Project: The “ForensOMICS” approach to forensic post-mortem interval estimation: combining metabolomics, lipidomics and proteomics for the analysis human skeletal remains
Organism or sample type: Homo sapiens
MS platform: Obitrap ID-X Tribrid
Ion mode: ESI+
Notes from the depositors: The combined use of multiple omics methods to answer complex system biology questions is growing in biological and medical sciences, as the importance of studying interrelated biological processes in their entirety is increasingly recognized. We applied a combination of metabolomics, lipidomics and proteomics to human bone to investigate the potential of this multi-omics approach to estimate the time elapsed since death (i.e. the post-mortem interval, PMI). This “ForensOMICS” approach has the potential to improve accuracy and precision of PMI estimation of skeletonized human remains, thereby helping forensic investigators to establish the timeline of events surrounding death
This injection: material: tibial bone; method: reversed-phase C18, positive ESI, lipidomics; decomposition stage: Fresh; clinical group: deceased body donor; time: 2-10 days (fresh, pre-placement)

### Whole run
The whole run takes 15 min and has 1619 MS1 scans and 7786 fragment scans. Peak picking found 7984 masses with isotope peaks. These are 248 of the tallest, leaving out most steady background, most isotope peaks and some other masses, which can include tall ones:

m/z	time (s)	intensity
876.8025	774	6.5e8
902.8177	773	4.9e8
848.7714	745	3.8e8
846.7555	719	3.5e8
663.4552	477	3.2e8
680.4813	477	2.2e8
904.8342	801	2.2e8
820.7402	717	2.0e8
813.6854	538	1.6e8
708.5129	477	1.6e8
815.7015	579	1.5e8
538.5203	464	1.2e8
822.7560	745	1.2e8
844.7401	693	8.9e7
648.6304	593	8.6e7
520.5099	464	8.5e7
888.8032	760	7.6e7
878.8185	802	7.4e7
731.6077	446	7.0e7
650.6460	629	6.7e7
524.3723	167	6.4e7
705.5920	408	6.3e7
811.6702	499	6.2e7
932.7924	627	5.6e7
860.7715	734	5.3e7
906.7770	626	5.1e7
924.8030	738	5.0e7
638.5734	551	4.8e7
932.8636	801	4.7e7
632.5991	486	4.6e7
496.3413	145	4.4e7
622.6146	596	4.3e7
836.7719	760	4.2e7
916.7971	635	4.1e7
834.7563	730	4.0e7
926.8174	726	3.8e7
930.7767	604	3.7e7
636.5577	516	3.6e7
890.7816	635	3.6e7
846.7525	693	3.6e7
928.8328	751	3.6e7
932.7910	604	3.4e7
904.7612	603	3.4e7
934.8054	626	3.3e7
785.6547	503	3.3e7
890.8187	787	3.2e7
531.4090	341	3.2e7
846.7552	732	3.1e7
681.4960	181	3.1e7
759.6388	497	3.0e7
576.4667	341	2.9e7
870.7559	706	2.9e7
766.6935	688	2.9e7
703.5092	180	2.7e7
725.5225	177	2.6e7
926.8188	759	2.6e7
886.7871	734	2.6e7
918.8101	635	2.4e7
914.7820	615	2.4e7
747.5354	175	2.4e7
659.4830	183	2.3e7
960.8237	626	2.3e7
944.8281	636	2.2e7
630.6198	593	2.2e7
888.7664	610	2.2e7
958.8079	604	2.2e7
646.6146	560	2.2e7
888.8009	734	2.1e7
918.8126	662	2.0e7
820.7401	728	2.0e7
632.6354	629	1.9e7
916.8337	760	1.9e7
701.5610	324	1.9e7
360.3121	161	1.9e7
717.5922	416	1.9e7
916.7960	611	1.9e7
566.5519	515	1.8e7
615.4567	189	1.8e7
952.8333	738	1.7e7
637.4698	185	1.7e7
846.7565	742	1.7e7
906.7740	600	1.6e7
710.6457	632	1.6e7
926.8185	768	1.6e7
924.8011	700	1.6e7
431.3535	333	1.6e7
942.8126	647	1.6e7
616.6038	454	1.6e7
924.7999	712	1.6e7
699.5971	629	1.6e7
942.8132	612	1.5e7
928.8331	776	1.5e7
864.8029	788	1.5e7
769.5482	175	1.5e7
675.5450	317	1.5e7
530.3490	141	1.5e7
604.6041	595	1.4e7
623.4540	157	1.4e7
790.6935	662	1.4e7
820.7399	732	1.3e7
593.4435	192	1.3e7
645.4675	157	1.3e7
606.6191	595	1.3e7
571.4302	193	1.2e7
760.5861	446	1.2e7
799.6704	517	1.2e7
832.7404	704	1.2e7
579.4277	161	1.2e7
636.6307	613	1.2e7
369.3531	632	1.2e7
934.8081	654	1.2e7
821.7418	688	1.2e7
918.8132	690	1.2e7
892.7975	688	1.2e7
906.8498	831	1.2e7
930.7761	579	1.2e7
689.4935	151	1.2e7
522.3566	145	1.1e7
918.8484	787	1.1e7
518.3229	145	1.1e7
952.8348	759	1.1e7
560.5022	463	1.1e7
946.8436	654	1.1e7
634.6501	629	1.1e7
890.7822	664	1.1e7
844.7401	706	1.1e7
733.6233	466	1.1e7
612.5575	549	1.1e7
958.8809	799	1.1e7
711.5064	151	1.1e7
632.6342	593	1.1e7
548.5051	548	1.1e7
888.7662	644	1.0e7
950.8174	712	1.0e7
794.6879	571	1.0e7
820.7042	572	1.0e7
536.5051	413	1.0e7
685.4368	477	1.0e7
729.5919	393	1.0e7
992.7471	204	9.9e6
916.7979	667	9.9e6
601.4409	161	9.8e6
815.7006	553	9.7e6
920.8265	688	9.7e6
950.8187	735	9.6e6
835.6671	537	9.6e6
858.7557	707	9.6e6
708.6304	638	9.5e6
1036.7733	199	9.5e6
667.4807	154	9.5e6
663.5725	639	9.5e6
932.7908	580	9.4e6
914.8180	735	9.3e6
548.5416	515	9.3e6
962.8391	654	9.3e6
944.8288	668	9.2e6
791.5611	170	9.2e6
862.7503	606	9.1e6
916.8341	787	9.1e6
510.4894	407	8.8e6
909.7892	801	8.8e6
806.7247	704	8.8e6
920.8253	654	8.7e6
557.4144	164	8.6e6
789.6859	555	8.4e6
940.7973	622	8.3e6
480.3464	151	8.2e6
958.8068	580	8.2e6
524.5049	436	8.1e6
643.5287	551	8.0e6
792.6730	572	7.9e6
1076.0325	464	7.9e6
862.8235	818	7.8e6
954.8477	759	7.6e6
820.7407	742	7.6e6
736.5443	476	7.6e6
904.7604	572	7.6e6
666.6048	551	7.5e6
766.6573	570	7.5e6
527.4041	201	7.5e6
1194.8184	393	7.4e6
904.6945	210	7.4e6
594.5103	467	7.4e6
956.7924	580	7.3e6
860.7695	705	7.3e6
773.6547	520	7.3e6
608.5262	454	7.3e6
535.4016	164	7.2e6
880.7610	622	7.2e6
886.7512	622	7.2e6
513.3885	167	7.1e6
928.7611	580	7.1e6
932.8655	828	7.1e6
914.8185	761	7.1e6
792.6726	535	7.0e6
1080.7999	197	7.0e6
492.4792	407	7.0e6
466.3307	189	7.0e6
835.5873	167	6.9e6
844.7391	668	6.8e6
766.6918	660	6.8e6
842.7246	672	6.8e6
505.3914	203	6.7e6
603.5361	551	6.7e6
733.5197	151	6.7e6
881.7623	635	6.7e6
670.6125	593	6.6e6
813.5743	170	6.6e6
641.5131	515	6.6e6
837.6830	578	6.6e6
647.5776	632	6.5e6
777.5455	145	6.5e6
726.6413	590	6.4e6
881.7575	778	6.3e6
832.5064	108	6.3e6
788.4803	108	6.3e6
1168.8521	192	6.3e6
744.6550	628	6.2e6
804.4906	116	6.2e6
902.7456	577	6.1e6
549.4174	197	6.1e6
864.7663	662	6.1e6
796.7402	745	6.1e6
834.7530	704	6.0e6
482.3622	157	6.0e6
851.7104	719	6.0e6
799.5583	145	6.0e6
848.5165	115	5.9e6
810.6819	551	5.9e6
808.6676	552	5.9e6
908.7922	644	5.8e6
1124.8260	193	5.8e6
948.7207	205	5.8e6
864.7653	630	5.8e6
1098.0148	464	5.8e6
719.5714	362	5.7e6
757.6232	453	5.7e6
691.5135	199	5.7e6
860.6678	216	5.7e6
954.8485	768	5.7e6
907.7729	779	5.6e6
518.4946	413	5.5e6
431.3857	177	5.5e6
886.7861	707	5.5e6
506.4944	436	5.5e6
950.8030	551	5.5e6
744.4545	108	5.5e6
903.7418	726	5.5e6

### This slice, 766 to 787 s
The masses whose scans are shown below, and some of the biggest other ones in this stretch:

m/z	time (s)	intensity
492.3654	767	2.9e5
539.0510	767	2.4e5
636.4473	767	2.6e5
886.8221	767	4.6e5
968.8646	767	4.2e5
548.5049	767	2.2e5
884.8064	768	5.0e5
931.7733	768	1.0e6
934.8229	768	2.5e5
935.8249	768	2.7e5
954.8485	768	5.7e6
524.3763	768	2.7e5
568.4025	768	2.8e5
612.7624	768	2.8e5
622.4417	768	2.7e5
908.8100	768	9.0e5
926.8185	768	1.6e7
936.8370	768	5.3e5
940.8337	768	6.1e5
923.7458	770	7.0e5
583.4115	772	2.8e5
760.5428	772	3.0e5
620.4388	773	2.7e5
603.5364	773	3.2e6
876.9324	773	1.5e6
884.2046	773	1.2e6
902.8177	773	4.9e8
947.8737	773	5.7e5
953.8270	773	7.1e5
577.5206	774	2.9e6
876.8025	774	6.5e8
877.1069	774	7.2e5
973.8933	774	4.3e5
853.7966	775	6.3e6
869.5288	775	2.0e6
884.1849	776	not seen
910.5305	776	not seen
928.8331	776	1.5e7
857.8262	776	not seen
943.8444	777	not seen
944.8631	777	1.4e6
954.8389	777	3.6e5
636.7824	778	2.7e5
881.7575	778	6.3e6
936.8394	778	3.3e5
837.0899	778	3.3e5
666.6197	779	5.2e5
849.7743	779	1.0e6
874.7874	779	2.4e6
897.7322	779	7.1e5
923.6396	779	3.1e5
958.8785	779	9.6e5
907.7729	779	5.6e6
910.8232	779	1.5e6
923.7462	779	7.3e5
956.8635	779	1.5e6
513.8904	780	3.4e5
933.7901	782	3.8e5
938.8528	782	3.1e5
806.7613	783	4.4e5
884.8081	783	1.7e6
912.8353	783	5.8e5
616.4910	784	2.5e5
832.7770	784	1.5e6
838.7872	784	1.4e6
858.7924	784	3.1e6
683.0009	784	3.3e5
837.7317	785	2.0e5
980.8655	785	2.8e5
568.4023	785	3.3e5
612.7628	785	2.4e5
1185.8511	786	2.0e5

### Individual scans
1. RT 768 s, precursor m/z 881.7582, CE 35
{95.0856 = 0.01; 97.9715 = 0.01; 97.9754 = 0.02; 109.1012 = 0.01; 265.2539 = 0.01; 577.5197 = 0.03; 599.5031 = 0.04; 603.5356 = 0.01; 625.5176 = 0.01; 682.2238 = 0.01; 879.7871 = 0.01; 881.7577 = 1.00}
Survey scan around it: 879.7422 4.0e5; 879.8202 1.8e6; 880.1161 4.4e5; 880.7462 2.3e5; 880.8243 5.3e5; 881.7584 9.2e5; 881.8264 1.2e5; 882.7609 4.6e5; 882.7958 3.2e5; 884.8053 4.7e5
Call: Likely formula C55H102O6 ([M+Na]+, ion C55H102NaO6+). Class: Glycerolipids.

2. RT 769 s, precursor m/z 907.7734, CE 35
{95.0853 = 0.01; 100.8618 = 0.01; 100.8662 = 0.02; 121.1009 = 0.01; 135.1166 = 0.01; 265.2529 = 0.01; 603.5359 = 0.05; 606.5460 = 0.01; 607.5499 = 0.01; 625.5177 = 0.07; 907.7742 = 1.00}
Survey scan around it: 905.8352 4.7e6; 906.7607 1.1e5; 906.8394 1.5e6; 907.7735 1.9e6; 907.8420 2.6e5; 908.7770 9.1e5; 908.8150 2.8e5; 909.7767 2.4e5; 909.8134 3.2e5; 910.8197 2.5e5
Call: Likely formula C57H104O6 ([M+Na]+, ion C57H104NaO6+). Class: Glycerolipids.

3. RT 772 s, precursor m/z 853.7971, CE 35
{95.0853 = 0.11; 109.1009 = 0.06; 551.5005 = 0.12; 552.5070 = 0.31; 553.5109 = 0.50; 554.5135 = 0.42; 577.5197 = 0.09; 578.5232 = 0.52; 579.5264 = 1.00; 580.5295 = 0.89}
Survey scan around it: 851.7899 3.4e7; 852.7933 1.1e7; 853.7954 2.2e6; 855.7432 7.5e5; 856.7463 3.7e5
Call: The ion is C52H105N2O6+. Another ion of the same compound would help confirm this.

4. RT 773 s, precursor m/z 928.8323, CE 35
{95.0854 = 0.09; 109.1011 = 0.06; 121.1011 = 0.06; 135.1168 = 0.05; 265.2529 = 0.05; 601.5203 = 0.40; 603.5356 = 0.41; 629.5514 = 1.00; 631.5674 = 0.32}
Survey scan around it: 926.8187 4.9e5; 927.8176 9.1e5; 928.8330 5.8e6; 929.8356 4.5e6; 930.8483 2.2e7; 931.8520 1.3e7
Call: Lipid: TG 56:4 (C59H106O6, [M+NH4]+). Sum composition; the individual chains are not resolved.

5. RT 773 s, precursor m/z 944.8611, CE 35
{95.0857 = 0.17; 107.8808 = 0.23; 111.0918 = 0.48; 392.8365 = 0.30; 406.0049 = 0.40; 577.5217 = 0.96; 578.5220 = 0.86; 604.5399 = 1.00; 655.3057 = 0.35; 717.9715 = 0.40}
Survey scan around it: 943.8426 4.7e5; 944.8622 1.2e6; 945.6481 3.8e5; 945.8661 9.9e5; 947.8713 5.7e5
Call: Ion formula probably C60H114NO6+. A better scan would help confirm this.

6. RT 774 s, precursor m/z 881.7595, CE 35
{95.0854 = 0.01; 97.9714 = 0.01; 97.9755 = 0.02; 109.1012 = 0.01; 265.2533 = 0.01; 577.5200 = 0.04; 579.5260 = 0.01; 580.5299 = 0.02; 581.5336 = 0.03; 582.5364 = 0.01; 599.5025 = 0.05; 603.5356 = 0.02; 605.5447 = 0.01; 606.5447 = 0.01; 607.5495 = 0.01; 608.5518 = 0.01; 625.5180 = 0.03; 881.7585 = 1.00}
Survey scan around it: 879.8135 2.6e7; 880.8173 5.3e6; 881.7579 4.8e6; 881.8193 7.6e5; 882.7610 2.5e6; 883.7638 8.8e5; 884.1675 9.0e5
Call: Likely formula C55H102O6 ([M+Na]+, ion C55H102NaO6+). Class: Glycerolipids.

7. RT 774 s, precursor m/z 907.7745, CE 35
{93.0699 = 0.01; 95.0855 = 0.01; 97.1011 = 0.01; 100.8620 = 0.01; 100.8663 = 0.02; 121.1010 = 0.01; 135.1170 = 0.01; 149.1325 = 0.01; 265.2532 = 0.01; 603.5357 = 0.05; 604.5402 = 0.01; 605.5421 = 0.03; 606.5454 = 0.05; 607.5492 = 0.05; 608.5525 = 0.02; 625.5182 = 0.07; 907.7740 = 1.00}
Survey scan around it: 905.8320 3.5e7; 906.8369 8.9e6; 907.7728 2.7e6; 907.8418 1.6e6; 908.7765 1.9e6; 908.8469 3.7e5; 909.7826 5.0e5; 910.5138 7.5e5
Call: Likely formula C57H104O6 ([M+Na]+, ion C57H104NaO6+). Class: Glycerolipids.

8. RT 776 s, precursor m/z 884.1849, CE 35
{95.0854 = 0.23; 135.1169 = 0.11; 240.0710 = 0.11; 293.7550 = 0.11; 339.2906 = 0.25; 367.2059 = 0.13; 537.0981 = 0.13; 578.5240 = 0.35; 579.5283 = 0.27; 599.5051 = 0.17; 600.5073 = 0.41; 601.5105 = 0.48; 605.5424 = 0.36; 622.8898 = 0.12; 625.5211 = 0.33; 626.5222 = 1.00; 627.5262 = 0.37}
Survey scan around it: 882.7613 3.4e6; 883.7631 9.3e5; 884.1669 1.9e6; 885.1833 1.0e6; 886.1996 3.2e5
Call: Small ions: 135.1169 C10H15+, 95.0854 C7H11+.

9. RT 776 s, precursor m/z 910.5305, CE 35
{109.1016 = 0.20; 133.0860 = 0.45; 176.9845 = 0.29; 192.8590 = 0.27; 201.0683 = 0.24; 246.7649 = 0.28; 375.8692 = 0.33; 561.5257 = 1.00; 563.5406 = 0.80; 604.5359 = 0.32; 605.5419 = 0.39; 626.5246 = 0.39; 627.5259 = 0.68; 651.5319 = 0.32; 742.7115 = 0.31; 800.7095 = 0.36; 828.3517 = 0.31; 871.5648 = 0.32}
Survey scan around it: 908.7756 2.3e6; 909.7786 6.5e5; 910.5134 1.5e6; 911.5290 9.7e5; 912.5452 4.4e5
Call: Small ions: 109.1016 C8H13+.

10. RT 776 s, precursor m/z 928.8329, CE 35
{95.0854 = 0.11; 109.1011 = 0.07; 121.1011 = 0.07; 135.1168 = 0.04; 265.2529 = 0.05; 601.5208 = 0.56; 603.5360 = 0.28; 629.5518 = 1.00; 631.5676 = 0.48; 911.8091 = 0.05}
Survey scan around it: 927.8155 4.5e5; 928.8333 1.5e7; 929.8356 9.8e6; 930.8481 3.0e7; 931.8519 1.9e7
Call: Lipid: TG 56:4 (C59H106O6, [M+NH4]+). Only the total of carbons and double bonds is known.

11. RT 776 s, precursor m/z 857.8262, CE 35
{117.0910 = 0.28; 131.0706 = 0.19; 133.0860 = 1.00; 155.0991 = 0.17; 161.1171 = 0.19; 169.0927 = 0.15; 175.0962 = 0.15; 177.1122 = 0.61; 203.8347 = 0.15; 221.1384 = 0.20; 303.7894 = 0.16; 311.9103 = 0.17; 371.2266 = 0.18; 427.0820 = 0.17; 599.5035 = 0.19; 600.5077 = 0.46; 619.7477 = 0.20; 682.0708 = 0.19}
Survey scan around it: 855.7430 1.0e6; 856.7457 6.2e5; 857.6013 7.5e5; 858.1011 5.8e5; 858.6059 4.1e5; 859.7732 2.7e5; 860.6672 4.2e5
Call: Small ions: 161.1171 C8H17O3+, 131.0706 C6H11O3+, 117.0910 C6H13O2+.

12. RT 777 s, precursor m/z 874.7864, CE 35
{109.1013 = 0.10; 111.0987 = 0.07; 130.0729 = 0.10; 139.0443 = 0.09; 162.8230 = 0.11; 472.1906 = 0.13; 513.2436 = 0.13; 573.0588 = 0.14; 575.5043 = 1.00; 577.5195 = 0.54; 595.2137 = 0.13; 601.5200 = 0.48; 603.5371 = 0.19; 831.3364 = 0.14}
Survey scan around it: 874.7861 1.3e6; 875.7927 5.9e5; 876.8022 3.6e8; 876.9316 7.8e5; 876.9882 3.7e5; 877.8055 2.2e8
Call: Lipid: TG 52:3 (C55H100O6, [M+NH4]+).

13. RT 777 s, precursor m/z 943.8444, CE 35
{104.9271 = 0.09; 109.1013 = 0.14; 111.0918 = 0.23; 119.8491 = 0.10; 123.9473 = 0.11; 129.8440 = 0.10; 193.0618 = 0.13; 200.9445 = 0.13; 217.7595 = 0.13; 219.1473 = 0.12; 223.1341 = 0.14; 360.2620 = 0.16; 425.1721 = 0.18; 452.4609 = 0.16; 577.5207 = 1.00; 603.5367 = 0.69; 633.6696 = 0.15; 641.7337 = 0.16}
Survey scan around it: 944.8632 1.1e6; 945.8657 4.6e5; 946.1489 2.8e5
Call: The ion is C59H111N2O6+. Another ion of the same compound would help confirm this.

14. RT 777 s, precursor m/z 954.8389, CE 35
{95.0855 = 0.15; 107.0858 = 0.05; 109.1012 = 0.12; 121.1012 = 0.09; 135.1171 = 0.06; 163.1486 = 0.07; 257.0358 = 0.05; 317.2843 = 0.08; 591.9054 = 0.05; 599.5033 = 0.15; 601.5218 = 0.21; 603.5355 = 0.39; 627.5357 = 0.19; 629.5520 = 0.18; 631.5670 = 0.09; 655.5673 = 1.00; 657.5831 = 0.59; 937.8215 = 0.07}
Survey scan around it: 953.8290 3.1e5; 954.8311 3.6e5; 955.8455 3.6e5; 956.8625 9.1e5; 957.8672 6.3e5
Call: Ion formula probably C61H110NO6+.

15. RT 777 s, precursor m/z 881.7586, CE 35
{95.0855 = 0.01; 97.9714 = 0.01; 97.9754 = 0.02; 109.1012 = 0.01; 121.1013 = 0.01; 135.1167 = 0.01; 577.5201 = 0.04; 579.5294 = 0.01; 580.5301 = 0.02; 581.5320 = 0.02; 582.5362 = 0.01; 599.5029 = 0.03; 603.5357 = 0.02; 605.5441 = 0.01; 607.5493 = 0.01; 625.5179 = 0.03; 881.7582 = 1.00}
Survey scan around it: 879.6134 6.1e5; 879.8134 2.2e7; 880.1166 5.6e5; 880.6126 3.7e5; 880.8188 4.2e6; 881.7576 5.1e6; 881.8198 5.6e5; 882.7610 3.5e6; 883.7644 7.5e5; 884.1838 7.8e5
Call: Likely formula C55H102O6 ([M+Na]+, ion C55H102NaO6+). Class: Glycerolipids.

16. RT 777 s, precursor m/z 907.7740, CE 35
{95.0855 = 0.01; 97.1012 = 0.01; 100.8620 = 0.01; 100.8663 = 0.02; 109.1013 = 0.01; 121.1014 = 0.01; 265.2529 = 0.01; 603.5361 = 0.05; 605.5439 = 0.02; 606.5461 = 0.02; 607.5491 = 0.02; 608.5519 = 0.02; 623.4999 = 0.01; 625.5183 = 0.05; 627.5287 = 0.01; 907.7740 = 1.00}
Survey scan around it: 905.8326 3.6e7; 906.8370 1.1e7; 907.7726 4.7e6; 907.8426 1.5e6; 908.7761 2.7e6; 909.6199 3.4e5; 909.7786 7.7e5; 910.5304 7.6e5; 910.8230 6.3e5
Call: Likely formula C57H104O6 ([M+Na]+, ion C57H104NaO6+). Class: Glycerolipids.

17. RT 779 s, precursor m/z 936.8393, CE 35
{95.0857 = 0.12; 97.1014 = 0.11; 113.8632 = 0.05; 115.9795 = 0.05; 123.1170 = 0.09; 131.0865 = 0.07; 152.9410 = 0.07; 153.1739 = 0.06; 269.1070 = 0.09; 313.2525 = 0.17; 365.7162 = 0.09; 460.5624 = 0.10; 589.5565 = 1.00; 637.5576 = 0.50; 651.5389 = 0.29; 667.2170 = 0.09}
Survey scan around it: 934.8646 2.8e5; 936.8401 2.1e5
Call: Likely formula C61H106O5 ([M+NH4]+, ion C61H110NO5+). Class: Glycerolipids.

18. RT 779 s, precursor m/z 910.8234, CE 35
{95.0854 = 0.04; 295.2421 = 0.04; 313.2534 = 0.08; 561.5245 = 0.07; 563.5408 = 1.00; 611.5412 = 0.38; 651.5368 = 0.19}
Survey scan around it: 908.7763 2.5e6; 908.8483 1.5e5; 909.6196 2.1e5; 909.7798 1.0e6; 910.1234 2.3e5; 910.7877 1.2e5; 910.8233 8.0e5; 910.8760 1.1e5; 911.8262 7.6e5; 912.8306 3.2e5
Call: Likely formula C59H104O5 ([M+NH4]+, ion C59H108NO5+). Class: Glycerolipids.

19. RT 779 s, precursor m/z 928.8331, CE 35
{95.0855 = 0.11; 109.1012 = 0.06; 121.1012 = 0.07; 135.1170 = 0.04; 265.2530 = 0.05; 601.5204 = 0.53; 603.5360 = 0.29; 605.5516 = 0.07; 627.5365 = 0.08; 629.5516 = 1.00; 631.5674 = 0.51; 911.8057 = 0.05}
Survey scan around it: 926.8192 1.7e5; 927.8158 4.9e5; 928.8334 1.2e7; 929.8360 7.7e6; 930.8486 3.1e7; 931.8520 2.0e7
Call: triacylglycerol; TG 56:4; C59H106O6; [M+NH4]+.

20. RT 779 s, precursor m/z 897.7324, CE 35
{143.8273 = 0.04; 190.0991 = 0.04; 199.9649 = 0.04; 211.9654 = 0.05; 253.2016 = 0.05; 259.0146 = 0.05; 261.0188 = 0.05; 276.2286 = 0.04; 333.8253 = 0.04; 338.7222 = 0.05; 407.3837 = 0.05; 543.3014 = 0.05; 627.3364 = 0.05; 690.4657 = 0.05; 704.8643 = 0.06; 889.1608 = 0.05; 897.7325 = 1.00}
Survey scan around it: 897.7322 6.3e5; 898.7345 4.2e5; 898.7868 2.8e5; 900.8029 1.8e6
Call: Elutes with scan 1, and together they fit one molecule, C55H102O6, as [M+Na]+ there and [M+K]+ here. The ion is then C55H102KO6+.

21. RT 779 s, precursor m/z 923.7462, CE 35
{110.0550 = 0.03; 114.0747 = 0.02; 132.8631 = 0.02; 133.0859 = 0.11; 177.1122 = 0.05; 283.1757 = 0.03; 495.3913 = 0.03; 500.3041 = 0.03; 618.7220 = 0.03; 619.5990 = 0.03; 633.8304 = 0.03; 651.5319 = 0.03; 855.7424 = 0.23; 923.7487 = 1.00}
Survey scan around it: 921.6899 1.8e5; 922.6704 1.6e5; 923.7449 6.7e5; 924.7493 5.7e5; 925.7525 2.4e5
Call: Appears at about the same time as scan 2, and the two masses fit one molecule, C57H104O6, as [M+Na]+ there and [M+K]+ here. That would make the ion C57H104KO6+.

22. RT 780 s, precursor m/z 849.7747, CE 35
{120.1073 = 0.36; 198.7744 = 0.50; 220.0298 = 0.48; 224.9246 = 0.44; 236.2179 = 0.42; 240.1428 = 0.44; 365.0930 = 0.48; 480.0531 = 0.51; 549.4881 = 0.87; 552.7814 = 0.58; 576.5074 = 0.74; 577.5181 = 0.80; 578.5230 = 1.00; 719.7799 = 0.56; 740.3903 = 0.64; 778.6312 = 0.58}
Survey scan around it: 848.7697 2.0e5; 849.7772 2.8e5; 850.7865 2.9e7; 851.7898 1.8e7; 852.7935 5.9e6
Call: The ion is C53H102NO6+. The selected precursor is its M+1 isotope peak.

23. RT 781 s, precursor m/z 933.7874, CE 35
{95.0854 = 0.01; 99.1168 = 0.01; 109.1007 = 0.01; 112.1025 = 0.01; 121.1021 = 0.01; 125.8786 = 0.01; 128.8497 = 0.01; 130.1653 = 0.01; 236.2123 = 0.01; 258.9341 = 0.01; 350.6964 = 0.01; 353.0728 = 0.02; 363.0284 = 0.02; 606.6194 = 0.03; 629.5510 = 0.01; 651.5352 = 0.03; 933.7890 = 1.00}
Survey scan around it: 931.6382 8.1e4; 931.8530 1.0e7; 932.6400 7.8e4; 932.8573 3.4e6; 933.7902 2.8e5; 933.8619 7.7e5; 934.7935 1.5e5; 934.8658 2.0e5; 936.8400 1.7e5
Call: The ion is C59H106NaO6+. Another ion of the same compound would help confirm this. The spectrum may be mixed.

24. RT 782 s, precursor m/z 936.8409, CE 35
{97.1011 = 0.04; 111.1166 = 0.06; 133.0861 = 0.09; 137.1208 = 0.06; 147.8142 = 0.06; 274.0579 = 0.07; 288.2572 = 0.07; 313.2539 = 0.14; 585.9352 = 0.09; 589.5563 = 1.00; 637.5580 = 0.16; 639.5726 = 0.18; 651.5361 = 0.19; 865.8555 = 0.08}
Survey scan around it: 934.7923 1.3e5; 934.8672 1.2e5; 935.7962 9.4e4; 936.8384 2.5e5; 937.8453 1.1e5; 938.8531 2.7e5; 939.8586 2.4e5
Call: Likely formula C61H106O5 ([M+NH4]+, ion C61H110NO5+). Class: Glycerolipids.

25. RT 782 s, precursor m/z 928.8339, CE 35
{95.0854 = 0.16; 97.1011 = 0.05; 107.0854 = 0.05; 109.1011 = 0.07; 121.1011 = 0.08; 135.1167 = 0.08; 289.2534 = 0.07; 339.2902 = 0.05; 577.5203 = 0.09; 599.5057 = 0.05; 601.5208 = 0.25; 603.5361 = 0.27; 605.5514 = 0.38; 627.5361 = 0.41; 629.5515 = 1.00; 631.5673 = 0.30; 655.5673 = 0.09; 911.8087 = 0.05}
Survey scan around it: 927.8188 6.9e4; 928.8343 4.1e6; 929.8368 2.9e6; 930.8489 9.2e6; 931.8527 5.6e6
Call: Lipid: TG 56:4 (C59H106O6, [M+NH4]+).

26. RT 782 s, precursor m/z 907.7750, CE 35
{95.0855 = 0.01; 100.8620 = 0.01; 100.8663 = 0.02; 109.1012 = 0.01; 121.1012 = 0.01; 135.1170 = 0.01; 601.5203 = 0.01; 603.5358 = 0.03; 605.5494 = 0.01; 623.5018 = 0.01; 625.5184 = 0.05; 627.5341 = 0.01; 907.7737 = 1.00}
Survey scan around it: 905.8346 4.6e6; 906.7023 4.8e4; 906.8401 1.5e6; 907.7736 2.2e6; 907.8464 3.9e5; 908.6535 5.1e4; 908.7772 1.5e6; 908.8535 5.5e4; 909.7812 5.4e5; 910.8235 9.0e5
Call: Ion formula probably C57H104NaO6+.

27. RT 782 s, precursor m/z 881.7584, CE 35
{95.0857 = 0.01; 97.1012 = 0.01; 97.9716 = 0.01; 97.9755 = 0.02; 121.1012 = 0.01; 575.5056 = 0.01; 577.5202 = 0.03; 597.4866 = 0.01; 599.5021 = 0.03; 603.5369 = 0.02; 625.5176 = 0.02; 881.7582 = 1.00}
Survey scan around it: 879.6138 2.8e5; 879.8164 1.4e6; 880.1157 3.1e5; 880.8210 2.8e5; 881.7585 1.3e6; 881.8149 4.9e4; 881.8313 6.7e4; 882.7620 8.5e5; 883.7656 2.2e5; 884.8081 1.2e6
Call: Likely formula C55H102O6 ([M+Na]+, ion C55H102NaO6+). Class: Glycerolipids.

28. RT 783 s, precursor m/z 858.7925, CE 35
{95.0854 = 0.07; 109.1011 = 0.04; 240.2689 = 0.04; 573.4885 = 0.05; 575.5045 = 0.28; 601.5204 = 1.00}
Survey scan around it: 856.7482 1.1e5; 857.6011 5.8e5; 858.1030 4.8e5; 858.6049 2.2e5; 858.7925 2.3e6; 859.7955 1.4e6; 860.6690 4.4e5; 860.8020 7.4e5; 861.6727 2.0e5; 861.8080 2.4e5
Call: Likely formula C55H100O5 ([M+NH4]+, ion C55H104NO5+). Class: Glycerolipids.

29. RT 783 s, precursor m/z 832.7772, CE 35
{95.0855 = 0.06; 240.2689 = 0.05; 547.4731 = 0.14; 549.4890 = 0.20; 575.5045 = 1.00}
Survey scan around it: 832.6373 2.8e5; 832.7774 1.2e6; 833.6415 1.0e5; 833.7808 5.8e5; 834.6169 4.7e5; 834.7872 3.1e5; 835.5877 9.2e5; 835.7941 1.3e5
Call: Likely formula C53H98O5 ([M+NH4]+, ion C53H102NO5+). Class: Glycerolipids.

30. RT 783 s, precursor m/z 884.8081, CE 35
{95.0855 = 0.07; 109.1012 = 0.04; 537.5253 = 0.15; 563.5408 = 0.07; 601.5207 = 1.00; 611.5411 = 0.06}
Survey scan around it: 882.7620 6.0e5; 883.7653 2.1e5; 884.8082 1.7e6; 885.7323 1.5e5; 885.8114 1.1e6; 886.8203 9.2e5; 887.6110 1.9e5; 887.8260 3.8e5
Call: Likely formula C57H102O5 ([M+NH4]+, ion C57H106NO5+). Class: Glycerolipids.

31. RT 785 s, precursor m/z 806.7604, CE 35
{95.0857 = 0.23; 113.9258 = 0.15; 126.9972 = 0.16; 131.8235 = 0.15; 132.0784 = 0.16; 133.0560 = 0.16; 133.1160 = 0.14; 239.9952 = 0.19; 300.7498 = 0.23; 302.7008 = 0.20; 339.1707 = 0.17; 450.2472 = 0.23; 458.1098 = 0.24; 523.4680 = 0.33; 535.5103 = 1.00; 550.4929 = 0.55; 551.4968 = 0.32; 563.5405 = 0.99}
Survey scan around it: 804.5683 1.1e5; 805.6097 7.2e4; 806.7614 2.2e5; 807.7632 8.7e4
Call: Ion formula probably C51H100NO5+.

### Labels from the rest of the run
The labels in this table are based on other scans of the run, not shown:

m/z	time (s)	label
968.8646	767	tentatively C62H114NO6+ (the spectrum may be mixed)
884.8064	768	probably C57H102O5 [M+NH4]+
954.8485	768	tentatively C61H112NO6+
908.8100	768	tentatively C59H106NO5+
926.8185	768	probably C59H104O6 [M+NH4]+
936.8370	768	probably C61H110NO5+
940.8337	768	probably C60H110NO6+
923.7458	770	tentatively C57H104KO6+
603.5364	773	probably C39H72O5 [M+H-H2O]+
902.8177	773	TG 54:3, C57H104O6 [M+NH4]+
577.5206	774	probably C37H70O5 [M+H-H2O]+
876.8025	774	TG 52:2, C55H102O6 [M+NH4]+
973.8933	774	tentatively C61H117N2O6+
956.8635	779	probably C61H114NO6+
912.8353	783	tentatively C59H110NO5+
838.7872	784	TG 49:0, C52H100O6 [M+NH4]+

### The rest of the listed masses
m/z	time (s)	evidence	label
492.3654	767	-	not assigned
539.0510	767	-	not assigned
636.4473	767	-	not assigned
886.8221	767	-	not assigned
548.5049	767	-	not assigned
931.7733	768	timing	probably [M+Na]+ of the molecule that gives 926.8185 (C59H104O6)
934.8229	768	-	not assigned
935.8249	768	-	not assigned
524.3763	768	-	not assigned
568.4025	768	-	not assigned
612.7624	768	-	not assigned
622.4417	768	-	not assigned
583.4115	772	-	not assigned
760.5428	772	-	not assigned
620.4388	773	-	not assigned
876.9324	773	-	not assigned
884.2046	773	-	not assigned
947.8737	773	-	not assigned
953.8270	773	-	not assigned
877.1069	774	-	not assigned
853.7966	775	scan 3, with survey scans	probably an isotope peak of 850.7868, and not the ion that its scan alone suggests
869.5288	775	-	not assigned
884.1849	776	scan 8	not assigned
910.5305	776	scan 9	not assigned
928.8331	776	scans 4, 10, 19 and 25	TG 56:4, C59H106O6 [M+NH4]+
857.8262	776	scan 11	not assigned
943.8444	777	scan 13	probably C59H111N2O6+ (not in the survey scan, so doubtful)
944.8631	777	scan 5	tentatively C60H114NO6+
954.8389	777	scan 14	perhaps an isotope peak of C61H110NO6+
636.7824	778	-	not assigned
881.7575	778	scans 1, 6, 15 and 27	probably C55H102O6 [M+Na]+
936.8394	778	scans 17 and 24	probably C61H106O5 [M+NH4]+
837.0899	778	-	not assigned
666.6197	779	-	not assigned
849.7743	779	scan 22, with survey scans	probably an isotope peak of 848.7715
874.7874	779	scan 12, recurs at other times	TG 52:3, C55H100O6 [M+NH4]+ (perhaps background, or a peak's tail)
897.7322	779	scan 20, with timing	probably [M+K]+ of the molecule that gives 881.7575 (C55H102O6)
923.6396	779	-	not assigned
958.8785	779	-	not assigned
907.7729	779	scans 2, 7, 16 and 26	probably C57H104O6 [M+Na]+
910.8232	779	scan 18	probably C59H104O5 [M+NH4]+
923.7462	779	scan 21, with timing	probably [M+K]+ of the molecule that gives 907.7729 (C57H104O6)
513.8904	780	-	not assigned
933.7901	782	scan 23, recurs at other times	probably C59H106NaO6+ (the spectrum may be mixed) (perhaps background, or a peak's tail)
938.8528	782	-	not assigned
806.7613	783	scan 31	tentatively C51H100NO5+
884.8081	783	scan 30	probably C57H102O5 [M+NH4]+
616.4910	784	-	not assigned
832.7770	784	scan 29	probably C53H98O5 [M+NH4]+
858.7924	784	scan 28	probably C55H100O5 [M+NH4]+
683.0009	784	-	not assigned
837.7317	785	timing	probably [M+Na]+ of the molecule that gives 832.7770 (C53H98O5)
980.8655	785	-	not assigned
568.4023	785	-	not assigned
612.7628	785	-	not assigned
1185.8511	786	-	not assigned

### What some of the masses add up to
- At 768 s, 2 masses probably come from one molecule, C59H104O6: 926.8185 [M+NH4]+ and 931.7733 [M+Na]+.
- At 778 s, 2 masses probably come from one molecule, C55H102O6: 881.7575 [M+Na]+ and 897.7322 [M+K]+.
- At 779 s, 2 masses probably come from one molecule, C57H104O6: 907.7729 [M+Na]+ and 923.7462 [M+K]+.
- At 784 s, 2 masses probably come from one molecule, C53H98O5: 832.7770 [M+NH4]+ and 837.7317 [M+Na]+.